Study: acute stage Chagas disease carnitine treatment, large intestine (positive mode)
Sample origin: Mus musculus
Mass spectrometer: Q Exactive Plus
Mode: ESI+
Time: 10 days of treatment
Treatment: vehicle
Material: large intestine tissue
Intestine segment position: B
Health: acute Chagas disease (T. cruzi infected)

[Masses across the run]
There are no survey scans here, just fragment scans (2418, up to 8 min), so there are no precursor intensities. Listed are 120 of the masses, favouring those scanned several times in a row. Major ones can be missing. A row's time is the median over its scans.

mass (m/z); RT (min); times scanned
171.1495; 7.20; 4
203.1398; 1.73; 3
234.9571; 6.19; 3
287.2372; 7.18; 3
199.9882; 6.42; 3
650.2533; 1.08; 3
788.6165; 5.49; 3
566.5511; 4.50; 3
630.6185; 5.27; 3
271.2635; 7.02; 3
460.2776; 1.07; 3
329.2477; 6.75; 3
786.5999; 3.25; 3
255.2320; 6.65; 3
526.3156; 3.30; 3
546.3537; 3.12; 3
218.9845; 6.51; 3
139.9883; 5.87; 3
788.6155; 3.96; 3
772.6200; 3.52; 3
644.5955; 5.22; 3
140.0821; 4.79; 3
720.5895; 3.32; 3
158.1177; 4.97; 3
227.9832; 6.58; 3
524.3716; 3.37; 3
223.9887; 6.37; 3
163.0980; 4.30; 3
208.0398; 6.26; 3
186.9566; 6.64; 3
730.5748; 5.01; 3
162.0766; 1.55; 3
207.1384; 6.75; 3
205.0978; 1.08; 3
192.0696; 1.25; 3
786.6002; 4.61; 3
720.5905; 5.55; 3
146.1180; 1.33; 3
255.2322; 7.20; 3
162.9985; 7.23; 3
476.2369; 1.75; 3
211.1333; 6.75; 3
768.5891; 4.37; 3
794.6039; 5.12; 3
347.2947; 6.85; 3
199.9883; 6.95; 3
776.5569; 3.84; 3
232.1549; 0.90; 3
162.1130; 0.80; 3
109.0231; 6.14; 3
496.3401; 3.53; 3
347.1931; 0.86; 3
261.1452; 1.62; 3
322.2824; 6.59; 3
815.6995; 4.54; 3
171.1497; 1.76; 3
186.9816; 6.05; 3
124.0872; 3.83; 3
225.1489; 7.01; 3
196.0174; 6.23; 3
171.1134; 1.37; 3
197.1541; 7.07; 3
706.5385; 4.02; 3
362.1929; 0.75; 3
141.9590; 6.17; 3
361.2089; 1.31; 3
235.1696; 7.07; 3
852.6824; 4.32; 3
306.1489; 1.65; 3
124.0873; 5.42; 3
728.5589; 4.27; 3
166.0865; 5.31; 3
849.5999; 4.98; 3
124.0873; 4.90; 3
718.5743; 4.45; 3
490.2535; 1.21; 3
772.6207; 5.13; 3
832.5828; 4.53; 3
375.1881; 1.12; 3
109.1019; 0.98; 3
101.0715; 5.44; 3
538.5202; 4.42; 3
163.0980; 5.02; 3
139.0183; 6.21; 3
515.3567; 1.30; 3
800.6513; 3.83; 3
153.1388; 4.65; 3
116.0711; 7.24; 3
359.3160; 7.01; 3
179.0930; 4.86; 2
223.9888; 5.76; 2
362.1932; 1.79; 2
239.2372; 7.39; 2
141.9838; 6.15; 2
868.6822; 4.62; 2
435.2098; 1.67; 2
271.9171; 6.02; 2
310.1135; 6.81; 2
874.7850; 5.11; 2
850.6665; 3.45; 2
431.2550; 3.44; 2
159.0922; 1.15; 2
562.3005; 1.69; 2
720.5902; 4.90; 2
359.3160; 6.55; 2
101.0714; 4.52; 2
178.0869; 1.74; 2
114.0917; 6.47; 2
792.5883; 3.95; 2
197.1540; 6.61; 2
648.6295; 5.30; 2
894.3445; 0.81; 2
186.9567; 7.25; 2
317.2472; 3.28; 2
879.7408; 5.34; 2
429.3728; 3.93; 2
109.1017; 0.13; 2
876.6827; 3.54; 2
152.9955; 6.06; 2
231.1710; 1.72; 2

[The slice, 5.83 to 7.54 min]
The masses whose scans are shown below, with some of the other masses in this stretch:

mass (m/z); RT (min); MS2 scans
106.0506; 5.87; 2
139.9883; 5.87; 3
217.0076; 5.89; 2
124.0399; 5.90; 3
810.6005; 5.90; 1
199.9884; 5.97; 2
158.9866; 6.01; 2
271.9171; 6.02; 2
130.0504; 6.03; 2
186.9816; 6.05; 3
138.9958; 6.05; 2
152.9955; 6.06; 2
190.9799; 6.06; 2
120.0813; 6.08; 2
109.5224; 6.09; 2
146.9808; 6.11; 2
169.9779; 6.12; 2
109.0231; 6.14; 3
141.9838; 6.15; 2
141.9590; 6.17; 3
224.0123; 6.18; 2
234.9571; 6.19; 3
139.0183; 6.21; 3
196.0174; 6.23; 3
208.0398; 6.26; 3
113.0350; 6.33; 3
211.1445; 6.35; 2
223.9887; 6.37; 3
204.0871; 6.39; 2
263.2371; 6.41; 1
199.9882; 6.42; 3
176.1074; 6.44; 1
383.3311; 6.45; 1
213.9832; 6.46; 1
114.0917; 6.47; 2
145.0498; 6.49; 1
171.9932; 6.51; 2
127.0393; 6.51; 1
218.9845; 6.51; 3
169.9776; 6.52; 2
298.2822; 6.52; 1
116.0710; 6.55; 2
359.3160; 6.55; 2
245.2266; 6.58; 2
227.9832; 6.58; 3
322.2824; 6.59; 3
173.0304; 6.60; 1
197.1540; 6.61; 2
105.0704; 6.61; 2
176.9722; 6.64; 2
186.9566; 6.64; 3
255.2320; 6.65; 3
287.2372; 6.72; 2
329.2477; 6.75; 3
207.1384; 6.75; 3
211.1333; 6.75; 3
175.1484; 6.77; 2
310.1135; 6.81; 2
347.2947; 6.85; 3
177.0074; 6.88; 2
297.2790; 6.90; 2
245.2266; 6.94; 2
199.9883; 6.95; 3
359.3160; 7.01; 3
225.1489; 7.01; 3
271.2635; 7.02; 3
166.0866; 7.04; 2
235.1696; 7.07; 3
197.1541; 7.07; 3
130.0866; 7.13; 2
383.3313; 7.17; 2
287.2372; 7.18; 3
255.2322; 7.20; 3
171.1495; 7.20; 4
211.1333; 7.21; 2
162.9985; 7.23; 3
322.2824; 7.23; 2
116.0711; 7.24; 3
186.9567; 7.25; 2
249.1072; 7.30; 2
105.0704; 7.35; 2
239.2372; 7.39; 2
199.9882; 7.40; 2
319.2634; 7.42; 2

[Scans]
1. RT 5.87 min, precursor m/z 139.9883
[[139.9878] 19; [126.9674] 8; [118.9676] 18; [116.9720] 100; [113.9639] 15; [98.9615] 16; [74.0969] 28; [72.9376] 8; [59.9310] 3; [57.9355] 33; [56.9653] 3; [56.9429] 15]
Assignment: Reads as inorganic or metal-containing ion. Confidence 0.80.

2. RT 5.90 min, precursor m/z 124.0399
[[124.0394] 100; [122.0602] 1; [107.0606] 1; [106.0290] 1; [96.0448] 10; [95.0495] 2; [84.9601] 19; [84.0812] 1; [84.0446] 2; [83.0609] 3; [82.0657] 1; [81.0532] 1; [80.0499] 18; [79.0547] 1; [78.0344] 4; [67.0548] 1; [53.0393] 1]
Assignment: The ion is C6H6NO2+. Confidence 1.00. Class: Pyridines and derivatives.
Assigned peaks: 124.0394 C6H6NO2+ precursor; 106.0290 C6H4NO+ (loss of H2O); 96.0448 C5H6NO+ (loss of CO); 80.0499 C5H6N+ (loss of CO2); 78.0344 C5H4N+ (loss of CH2O2); 53.0393 C4H5+ (loss of C2HNO2)

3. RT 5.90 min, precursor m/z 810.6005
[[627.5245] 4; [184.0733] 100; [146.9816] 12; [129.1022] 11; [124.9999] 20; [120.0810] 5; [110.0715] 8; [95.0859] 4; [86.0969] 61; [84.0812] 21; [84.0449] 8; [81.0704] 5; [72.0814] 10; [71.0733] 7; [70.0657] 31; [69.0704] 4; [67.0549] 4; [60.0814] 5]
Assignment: C46H85NO8P+; most likely C46H84NO8P as [M+H]+. No structure assigned. Confidence 0.88. Class: Glycerophospholipids.
Assigned peaks: 184.0733 C5H15NO4P+; 124.9999 C2H6O4P+; 120.0810 C8H10N+; 95.0859 C7H11+; 86.0969 C5H12N+; 84.0812 C5H10N+; 84.0449 C4H6NO+; 81.0704 C6H9+; 72.0814 C4H10N+; 70.0657 C4H8N+; 69.0704 C5H9+; 60.0814 C3H10N+

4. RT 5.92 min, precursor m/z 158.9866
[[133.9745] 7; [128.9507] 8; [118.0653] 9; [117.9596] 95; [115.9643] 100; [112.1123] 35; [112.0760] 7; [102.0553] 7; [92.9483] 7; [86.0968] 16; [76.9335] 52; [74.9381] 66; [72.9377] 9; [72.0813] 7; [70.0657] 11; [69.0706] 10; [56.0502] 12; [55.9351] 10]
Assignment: Reads as inorganic or metal-containing ion. Confidence 0.80.

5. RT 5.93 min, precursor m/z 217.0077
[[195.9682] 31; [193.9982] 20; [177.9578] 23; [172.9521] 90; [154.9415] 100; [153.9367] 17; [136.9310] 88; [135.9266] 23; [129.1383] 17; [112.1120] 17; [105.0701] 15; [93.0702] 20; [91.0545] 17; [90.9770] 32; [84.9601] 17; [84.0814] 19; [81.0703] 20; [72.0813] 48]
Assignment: Reads as inorganic or metal-containing ion. This scan alone may not settle the call. Confidence 0.75.

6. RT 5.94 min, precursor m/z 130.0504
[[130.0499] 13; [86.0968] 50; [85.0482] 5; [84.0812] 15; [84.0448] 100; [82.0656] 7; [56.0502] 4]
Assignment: [M+H]+ of C5H7NO3; probably Pyroglutamic acid, O=C1CCC(C(=O)O)N1 or a near isomer. Confidence 0.77. Class: Carboxylic acids and derivatives.
Assigned peaks: 130.0499 C5H8NO3+ precursor; 84.0448 C4H6NO+ (loss of CH2O2)
Possible structures for C5H7NO3 [M+H]+ (probability): Pyroglutamic acid, O=C1CCC(C(=O)O)N1 (44%); 4-hydroxy-2,3-dihydro-1H-pyrrole-2-carboxylic acid, O=C(O)C1CC(O)=CN1 (3%); none of these (53%)

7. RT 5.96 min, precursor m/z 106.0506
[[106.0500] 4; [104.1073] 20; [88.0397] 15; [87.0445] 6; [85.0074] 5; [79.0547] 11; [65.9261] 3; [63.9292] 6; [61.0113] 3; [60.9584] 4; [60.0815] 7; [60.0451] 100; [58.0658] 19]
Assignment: [M+H]+ of C3H7NO3; best candidate, uncertain: SERINE, NC(CO)C(=O)O. Confidence 0.60.
Assigned peaks: 106.0500 C3H8NO3+ precursor; 88.0397 C3H6NO2+ (loss of H2O); 60.0451 C2H6NO+ (loss of CH2O2)
Possible structures for C3H7NO3 [M+H]+ (probability): SERINE, NC(CO)C(=O)O (60%); none of these (40%)

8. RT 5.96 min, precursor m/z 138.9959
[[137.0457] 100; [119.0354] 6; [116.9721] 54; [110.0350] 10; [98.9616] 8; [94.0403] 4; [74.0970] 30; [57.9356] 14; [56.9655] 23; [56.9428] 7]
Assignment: Reads as inorganic or metal-containing ion. This scan alone may not settle the call. Confidence 0.78.

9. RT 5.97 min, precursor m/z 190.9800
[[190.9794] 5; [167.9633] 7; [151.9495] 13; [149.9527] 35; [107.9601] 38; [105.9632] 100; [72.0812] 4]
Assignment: Reads as inorganic or metal-containing ion. Confidence 0.80.

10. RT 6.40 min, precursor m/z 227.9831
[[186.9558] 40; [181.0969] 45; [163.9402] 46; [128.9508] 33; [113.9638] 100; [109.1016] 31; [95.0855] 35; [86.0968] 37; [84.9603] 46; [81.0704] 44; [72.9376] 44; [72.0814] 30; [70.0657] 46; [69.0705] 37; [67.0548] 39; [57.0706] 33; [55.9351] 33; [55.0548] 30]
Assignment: Reads as iron adduct ion (FeC6H8N2O4+). This scan alone may not settle the call. Confidence 0.80.

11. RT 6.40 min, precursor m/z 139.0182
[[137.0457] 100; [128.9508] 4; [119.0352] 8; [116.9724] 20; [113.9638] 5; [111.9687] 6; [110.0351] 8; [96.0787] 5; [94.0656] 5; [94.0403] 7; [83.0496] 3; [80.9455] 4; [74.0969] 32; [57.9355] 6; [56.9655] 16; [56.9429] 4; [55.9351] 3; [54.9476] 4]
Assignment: Reads as inorganic or metal-containing ion. This scan alone may not settle the call. Confidence 0.78.

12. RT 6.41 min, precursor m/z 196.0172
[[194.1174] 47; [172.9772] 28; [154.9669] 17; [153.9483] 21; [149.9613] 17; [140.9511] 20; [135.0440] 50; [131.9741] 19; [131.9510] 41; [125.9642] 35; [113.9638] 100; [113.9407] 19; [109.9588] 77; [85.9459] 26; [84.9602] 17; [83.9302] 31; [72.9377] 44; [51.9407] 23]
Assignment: Reads as inorganic or metal-containing ion. Confidence 0.80.

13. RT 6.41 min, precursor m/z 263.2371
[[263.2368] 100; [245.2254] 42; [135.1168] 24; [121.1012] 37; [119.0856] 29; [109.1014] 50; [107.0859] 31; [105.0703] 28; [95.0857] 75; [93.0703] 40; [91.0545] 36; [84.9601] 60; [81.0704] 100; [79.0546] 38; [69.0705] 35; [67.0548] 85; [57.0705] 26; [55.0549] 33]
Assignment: Low-mass fragments fit 135.1168 C10H15+, 121.1012 C9H13+, 119.0856 C9H11+, 109.1014 C8H13+, 107.0859 C8H11+, 105.0703 C8H9+, 95.0857 C7H11+, 93.0703 C7H9+, 91.0545 C7H7+, 81.0704 C6H9+, 79.0546 C6H7+, 69.0705 C5H9+, 67.0548 C5H7+, 57.0705 C4H9+, 55.0549 C4H7+. Commonly read as 91.0545 (benzyl or tropylium), though other structures fit. No confident formula. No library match.

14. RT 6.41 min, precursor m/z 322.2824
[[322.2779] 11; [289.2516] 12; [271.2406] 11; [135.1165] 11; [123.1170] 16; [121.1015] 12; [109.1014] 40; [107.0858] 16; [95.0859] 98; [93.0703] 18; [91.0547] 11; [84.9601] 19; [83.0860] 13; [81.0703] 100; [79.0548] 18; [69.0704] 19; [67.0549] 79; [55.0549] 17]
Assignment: Low-mass fragments fit 121.1015 C9H13+, 109.1014 C8H13+, 107.0858 C8H11+, 95.0859 C7H11+, 93.0703 C7H9+, 91.0547 C7H7+, 83.0860 C6H11+, 81.0703 C6H9+, 79.0548 C6H7+, 69.0704 C5H9+, 67.0549 C5H7+, 55.0549 C4H7+. No confident formula. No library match.

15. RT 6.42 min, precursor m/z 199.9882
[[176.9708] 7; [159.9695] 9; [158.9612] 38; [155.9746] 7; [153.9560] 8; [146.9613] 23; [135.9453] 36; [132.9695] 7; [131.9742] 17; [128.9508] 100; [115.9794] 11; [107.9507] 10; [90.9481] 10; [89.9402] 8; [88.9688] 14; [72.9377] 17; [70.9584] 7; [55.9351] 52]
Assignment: Reads as inorganic or metal-containing ion. Confidence 0.80.

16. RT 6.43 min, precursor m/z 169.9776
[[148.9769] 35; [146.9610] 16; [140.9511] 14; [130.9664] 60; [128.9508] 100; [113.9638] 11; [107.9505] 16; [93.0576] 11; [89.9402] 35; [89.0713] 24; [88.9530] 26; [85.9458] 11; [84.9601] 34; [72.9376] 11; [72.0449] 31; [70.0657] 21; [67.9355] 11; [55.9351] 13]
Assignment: Reads as inorganic or metal-containing ion. Confidence 0.80.

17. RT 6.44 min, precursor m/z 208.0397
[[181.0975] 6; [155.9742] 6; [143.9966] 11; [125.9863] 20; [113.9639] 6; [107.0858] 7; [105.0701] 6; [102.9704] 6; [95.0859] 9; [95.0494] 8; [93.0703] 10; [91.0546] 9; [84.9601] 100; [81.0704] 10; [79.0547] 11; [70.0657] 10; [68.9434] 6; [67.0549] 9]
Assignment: Reads as inorganic or metal-containing ion. This scan alone may not settle the call. Confidence 0.78.

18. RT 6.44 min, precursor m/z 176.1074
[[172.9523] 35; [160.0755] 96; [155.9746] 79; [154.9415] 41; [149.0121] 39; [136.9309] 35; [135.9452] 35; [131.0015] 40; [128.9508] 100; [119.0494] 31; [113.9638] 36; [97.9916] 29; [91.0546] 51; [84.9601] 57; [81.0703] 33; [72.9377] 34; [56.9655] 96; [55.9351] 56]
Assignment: Ion formula probably C11H14NO+. Much of the strong signal is not assigned to this ion.

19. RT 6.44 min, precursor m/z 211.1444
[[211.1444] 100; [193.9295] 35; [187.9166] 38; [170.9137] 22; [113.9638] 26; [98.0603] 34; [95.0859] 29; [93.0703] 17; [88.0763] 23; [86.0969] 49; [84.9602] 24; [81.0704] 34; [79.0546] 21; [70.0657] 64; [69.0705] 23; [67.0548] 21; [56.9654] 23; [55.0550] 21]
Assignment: Ion formula probably C11H19N2O2+. Confidence 0.76.
Assigned peaks: 211.1444 C11H19N2O2+ precursor; 98.0603 C5H8NO+; 95.0859 C7H11+; 93.0703 C7H9+; 88.0763 C4H10NO+; 86.0969 C5H12N+; 81.0704 C6H9+; 79.0546 C6H7+; 70.0657 C4H8N+; 69.0705 C5H9+; 67.0548 C5H7+; 55.0550 C4H7+

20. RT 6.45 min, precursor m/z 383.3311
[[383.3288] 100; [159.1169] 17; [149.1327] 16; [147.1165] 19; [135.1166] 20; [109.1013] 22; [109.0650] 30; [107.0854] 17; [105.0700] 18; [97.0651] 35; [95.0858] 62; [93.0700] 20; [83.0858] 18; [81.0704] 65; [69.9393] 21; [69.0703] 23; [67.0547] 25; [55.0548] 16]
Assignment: Low-mass fragments fit 159.1169 C12H15+, 149.1327 C11H17+, 147.1165 C11H15+, 135.1166 C10H15+, 109.1013 C8H13+, 109.0650 C7H9O+, 107.0854 C8H11+, 105.0700 C8H9+, 97.0651 C6H9O+, 95.0858 C7H11+, 93.0700 C7H9+, 83.0858 C6H11+, 81.0704 C6H9+, 69.0703 C5H9+, 67.0547 C5H7+, 55.0548 C4H7+. No confident formula. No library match.

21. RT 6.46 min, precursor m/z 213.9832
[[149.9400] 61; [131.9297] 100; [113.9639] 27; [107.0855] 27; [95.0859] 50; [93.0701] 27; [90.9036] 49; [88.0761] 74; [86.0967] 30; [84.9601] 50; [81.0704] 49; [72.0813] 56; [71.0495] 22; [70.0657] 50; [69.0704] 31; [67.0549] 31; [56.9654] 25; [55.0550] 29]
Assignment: Reads as inorganic or metal-containing ion. This scan alone may not settle the call. Confidence 0.78.

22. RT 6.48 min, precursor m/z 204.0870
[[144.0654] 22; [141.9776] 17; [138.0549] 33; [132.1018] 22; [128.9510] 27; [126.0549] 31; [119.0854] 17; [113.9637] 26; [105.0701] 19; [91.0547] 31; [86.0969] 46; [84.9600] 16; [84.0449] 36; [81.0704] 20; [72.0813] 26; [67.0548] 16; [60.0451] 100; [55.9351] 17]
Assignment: Ion formula probably C8H14NO5+. Confidence 0.70.
Assigned peaks: 144.0654 C6H10NO3+ (loss of C2H4O2); 138.0549 C7H8NO2+; 132.1018 C6H14NO2+ (loss of C2O3); 126.0549 C6H8NO2+ (loss of C2H6O3); 91.0547 C7H7+; 86.0969 C5H12N+; 84.0449 C4H6NO+; 81.0704 C6H9+; 72.0813 C4H10N+; 67.0548 C5H7+; 60.0451 C2H6NO+

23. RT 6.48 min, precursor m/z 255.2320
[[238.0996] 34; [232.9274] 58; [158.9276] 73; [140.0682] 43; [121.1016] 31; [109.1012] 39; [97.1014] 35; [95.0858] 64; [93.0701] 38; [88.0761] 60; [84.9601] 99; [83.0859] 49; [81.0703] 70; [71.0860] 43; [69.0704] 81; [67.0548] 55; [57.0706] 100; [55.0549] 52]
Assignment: Low-mass fragments fit 109.1012 C8H13+, 97.1014 C7H13+, 95.0858 C7H11+, 83.0859 C6H11+, 81.0703 C6H9+, 71.0860 C5H11+, 69.0704 C5H9+, 67.0548 C5H7+, 57.0706 C4H9+, 55.0549 C4H7+. No confident formula. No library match.

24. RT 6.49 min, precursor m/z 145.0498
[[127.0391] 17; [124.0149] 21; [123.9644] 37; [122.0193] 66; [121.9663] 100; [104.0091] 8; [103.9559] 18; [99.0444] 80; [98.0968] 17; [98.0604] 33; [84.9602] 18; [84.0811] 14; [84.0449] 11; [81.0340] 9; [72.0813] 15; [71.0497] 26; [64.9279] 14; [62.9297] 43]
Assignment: Precursor loses H2O to 127.0391, CH2O2 to 99.0444, C2H2O3 to 71.0497. Low-mass fragments fit 99.0444 C5H7O2+, 84.0449 C4H6NO+, 81.0340 C5H5O+, 71.0497 C4H7O+. No confident formula. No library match.

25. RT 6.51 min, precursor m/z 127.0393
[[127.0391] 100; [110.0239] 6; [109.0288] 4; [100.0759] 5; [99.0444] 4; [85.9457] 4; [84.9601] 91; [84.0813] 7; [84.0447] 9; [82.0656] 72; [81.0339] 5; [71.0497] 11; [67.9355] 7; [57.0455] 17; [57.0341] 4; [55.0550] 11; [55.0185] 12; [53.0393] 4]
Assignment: Ion formula probably C6H7O3+. Another ion of the same compound would help confirm this. Much of the strong signal is not assigned to this ion.

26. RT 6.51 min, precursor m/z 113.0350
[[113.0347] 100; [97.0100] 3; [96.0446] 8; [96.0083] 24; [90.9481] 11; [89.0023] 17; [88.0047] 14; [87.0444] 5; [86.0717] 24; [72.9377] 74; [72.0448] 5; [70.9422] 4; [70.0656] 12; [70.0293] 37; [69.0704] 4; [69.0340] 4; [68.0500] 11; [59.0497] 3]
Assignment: The ion is C4H5N2O2+. Much of the strong signal is not assigned to this ion.

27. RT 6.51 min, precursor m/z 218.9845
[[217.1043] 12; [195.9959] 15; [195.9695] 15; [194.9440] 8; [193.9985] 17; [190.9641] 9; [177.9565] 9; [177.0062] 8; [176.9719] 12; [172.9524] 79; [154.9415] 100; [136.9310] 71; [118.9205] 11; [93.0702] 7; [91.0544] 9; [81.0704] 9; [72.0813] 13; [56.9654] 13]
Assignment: Reads as inorganic or metal-containing ion. This scan alone may not settle the call. Confidence 0.78.

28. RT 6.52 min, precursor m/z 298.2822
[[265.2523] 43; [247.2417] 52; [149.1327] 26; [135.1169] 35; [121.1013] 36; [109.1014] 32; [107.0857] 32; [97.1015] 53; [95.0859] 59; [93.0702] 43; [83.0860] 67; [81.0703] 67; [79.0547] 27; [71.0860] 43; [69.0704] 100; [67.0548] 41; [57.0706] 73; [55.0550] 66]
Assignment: Low-mass fragments fit 97.1015 C7H13+, 95.0859 C7H11+, 93.0702 C7H9+, 83.0860 C6H11+, 81.0703 C6H9+, 79.0547 C6H7+, 71.0860 C5H11+, 69.0704 C5H9+, 67.0548 C5H7+, 57.0706 C4H9+, 55.0550 C4H7+. No confident formula. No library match.

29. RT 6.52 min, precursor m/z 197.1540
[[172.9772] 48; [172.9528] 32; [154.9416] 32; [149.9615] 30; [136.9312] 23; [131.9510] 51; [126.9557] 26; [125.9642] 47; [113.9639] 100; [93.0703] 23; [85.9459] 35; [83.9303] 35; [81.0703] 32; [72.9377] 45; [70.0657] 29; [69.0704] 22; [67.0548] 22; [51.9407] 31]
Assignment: Low-mass fragments fit 93.0703 C7H9+, 81.0703 C6H9+, 69.0704 C5H9+, 67.0548 C5H7+. No confident formula. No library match.

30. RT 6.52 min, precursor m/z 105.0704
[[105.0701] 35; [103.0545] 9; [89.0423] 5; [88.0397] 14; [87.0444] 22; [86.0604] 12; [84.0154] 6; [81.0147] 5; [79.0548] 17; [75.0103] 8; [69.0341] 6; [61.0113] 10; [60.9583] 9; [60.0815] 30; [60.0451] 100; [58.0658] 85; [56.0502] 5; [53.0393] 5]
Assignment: Ion formula probably C8H9+. May be an in-source fragment. Much of the strong signal is not assigned to this ion.

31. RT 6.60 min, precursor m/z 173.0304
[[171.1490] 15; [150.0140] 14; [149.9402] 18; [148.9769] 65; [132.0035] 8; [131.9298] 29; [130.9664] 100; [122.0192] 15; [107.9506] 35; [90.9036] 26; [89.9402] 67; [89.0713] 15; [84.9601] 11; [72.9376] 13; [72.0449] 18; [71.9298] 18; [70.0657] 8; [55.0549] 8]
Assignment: Reads as inorganic or metal-containing ion. Confidence 0.80.

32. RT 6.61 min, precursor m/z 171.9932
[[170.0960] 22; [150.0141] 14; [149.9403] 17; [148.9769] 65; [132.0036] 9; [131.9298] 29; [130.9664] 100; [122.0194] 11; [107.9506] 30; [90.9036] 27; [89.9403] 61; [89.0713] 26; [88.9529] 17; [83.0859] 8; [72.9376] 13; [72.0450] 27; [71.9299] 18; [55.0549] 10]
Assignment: Reads as inorganic or metal-containing ion. Confidence 0.80.

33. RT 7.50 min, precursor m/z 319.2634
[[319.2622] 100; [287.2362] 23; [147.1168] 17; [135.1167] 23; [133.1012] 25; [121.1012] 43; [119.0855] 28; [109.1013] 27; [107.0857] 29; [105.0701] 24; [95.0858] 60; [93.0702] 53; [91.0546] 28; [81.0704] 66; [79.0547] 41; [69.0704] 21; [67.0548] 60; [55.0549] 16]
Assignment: Tentatively the lipid FA 20:3;O methyl ester (C21H36O3, [M+H-H2O]+). Confidence 0.74.
Assigned peaks: 319.2622 C21H35O2+ precursor; 147.1168 C11H15+; 135.1167 C10H15+; 133.1012 C10H13+; 121.1012 C9H13+; 119.0855 C9H11+; 109.1013 C8H13+; 107.0857 C8H11+; 105.0701 C8H9+; 95.0858 C7H11+; 93.0702 C7H9+; 91.0546 C7H7+; 81.0704 C6H9+; 79.0547 C6H7+; 69.0704 C5H9+; 67.0548 C5H7+; 55.0549 C4H7+

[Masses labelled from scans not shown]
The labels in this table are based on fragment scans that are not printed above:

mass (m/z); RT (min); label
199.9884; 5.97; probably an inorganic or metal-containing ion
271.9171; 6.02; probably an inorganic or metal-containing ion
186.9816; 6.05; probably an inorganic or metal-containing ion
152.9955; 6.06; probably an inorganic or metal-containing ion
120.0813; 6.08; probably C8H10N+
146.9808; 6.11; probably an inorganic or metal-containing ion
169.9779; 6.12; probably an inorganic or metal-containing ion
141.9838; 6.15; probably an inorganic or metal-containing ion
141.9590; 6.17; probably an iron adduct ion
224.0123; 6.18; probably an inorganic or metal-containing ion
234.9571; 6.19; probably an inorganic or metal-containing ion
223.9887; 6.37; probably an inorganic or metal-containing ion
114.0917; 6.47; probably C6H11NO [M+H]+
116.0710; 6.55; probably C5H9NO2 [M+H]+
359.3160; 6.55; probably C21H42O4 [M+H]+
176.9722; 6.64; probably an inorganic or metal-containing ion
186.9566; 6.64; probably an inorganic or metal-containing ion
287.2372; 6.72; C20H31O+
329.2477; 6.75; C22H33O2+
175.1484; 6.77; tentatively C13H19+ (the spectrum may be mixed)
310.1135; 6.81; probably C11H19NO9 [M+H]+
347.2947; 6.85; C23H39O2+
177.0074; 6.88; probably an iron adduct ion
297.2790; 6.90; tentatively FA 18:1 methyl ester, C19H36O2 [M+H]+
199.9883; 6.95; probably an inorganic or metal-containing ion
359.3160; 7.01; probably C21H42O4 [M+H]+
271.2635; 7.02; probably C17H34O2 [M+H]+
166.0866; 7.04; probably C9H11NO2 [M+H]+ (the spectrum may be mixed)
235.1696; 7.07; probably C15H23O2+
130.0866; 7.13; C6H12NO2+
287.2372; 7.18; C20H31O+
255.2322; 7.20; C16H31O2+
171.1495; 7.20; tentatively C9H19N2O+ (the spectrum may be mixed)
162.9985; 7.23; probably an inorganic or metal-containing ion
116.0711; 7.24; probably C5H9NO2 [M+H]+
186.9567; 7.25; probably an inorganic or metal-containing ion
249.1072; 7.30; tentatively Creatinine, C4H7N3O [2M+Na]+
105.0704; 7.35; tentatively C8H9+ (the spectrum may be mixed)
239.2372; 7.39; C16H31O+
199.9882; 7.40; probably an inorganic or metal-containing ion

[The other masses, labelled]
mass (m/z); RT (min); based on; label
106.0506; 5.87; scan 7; tentatively SERINE, C3H7NO3 [M+H]+
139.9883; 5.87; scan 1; probably an inorganic or metal-containing ion
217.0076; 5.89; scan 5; probably an inorganic or metal-containing ion
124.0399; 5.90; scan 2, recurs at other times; C6H6NO2+ (perhaps background, or a peak's tail)
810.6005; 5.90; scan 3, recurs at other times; probably C46H84NO8P [M+H]+ (perhaps background, or a peak's tail)
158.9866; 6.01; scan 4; probably an inorganic or metal-containing ion
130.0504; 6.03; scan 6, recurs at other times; likely Pyroglutamic acid or an isomer, C5H7NO3 [M+H]+ (perhaps background, or a peak's tail)
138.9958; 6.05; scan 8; probably an inorganic or metal-containing ion
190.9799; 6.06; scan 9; probably an inorganic or metal-containing ion
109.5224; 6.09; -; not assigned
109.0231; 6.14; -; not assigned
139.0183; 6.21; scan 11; probably an inorganic or metal-containing ion
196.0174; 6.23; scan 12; probably an inorganic or metal-containing ion
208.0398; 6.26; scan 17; probably an inorganic or metal-containing ion
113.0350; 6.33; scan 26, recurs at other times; probably C4H5N2O2+ (the spectrum may be mixed) (perhaps background, or a peak's tail)
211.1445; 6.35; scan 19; tentatively C11H19N2O2+
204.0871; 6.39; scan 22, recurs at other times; tentatively C8H14NO5+ (perhaps background, or a peak's tail)
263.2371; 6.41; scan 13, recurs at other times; not assigned (perhaps background, or a peak's tail)
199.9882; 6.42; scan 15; probably an inorganic or metal-containing ion
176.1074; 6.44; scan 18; tentatively C11H14NO+ (the spectrum may be mixed)
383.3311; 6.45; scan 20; not assigned
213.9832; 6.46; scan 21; probably an inorganic or metal-containing ion
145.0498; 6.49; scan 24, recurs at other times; not assigned (perhaps background, or a peak's tail)
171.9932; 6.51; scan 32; probably an inorganic or metal-containing ion
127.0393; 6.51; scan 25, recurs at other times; tentatively C6H7O3+ (the spectrum may be mixed) (perhaps background, or a peak's tail)
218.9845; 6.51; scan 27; probably an inorganic or metal-containing ion
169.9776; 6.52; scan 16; probably an inorganic or metal-containing ion
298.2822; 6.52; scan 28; not assigned
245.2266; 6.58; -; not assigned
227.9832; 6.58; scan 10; probably an iron adduct ion
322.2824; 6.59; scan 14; not assigned
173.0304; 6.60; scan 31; probably an inorganic or metal-containing ion
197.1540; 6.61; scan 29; not assigned
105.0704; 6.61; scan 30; tentatively C8H9+ (the spectrum may be mixed)
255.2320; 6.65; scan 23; not assigned
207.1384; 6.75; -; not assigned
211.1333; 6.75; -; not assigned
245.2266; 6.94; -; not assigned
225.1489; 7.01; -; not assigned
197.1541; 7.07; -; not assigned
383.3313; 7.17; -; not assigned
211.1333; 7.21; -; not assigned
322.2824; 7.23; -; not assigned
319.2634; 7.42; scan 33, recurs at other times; tentatively FA 20:3;O methyl ester, C21H36O3 [M+H-H2O]+ (perhaps background, or a peak's tail)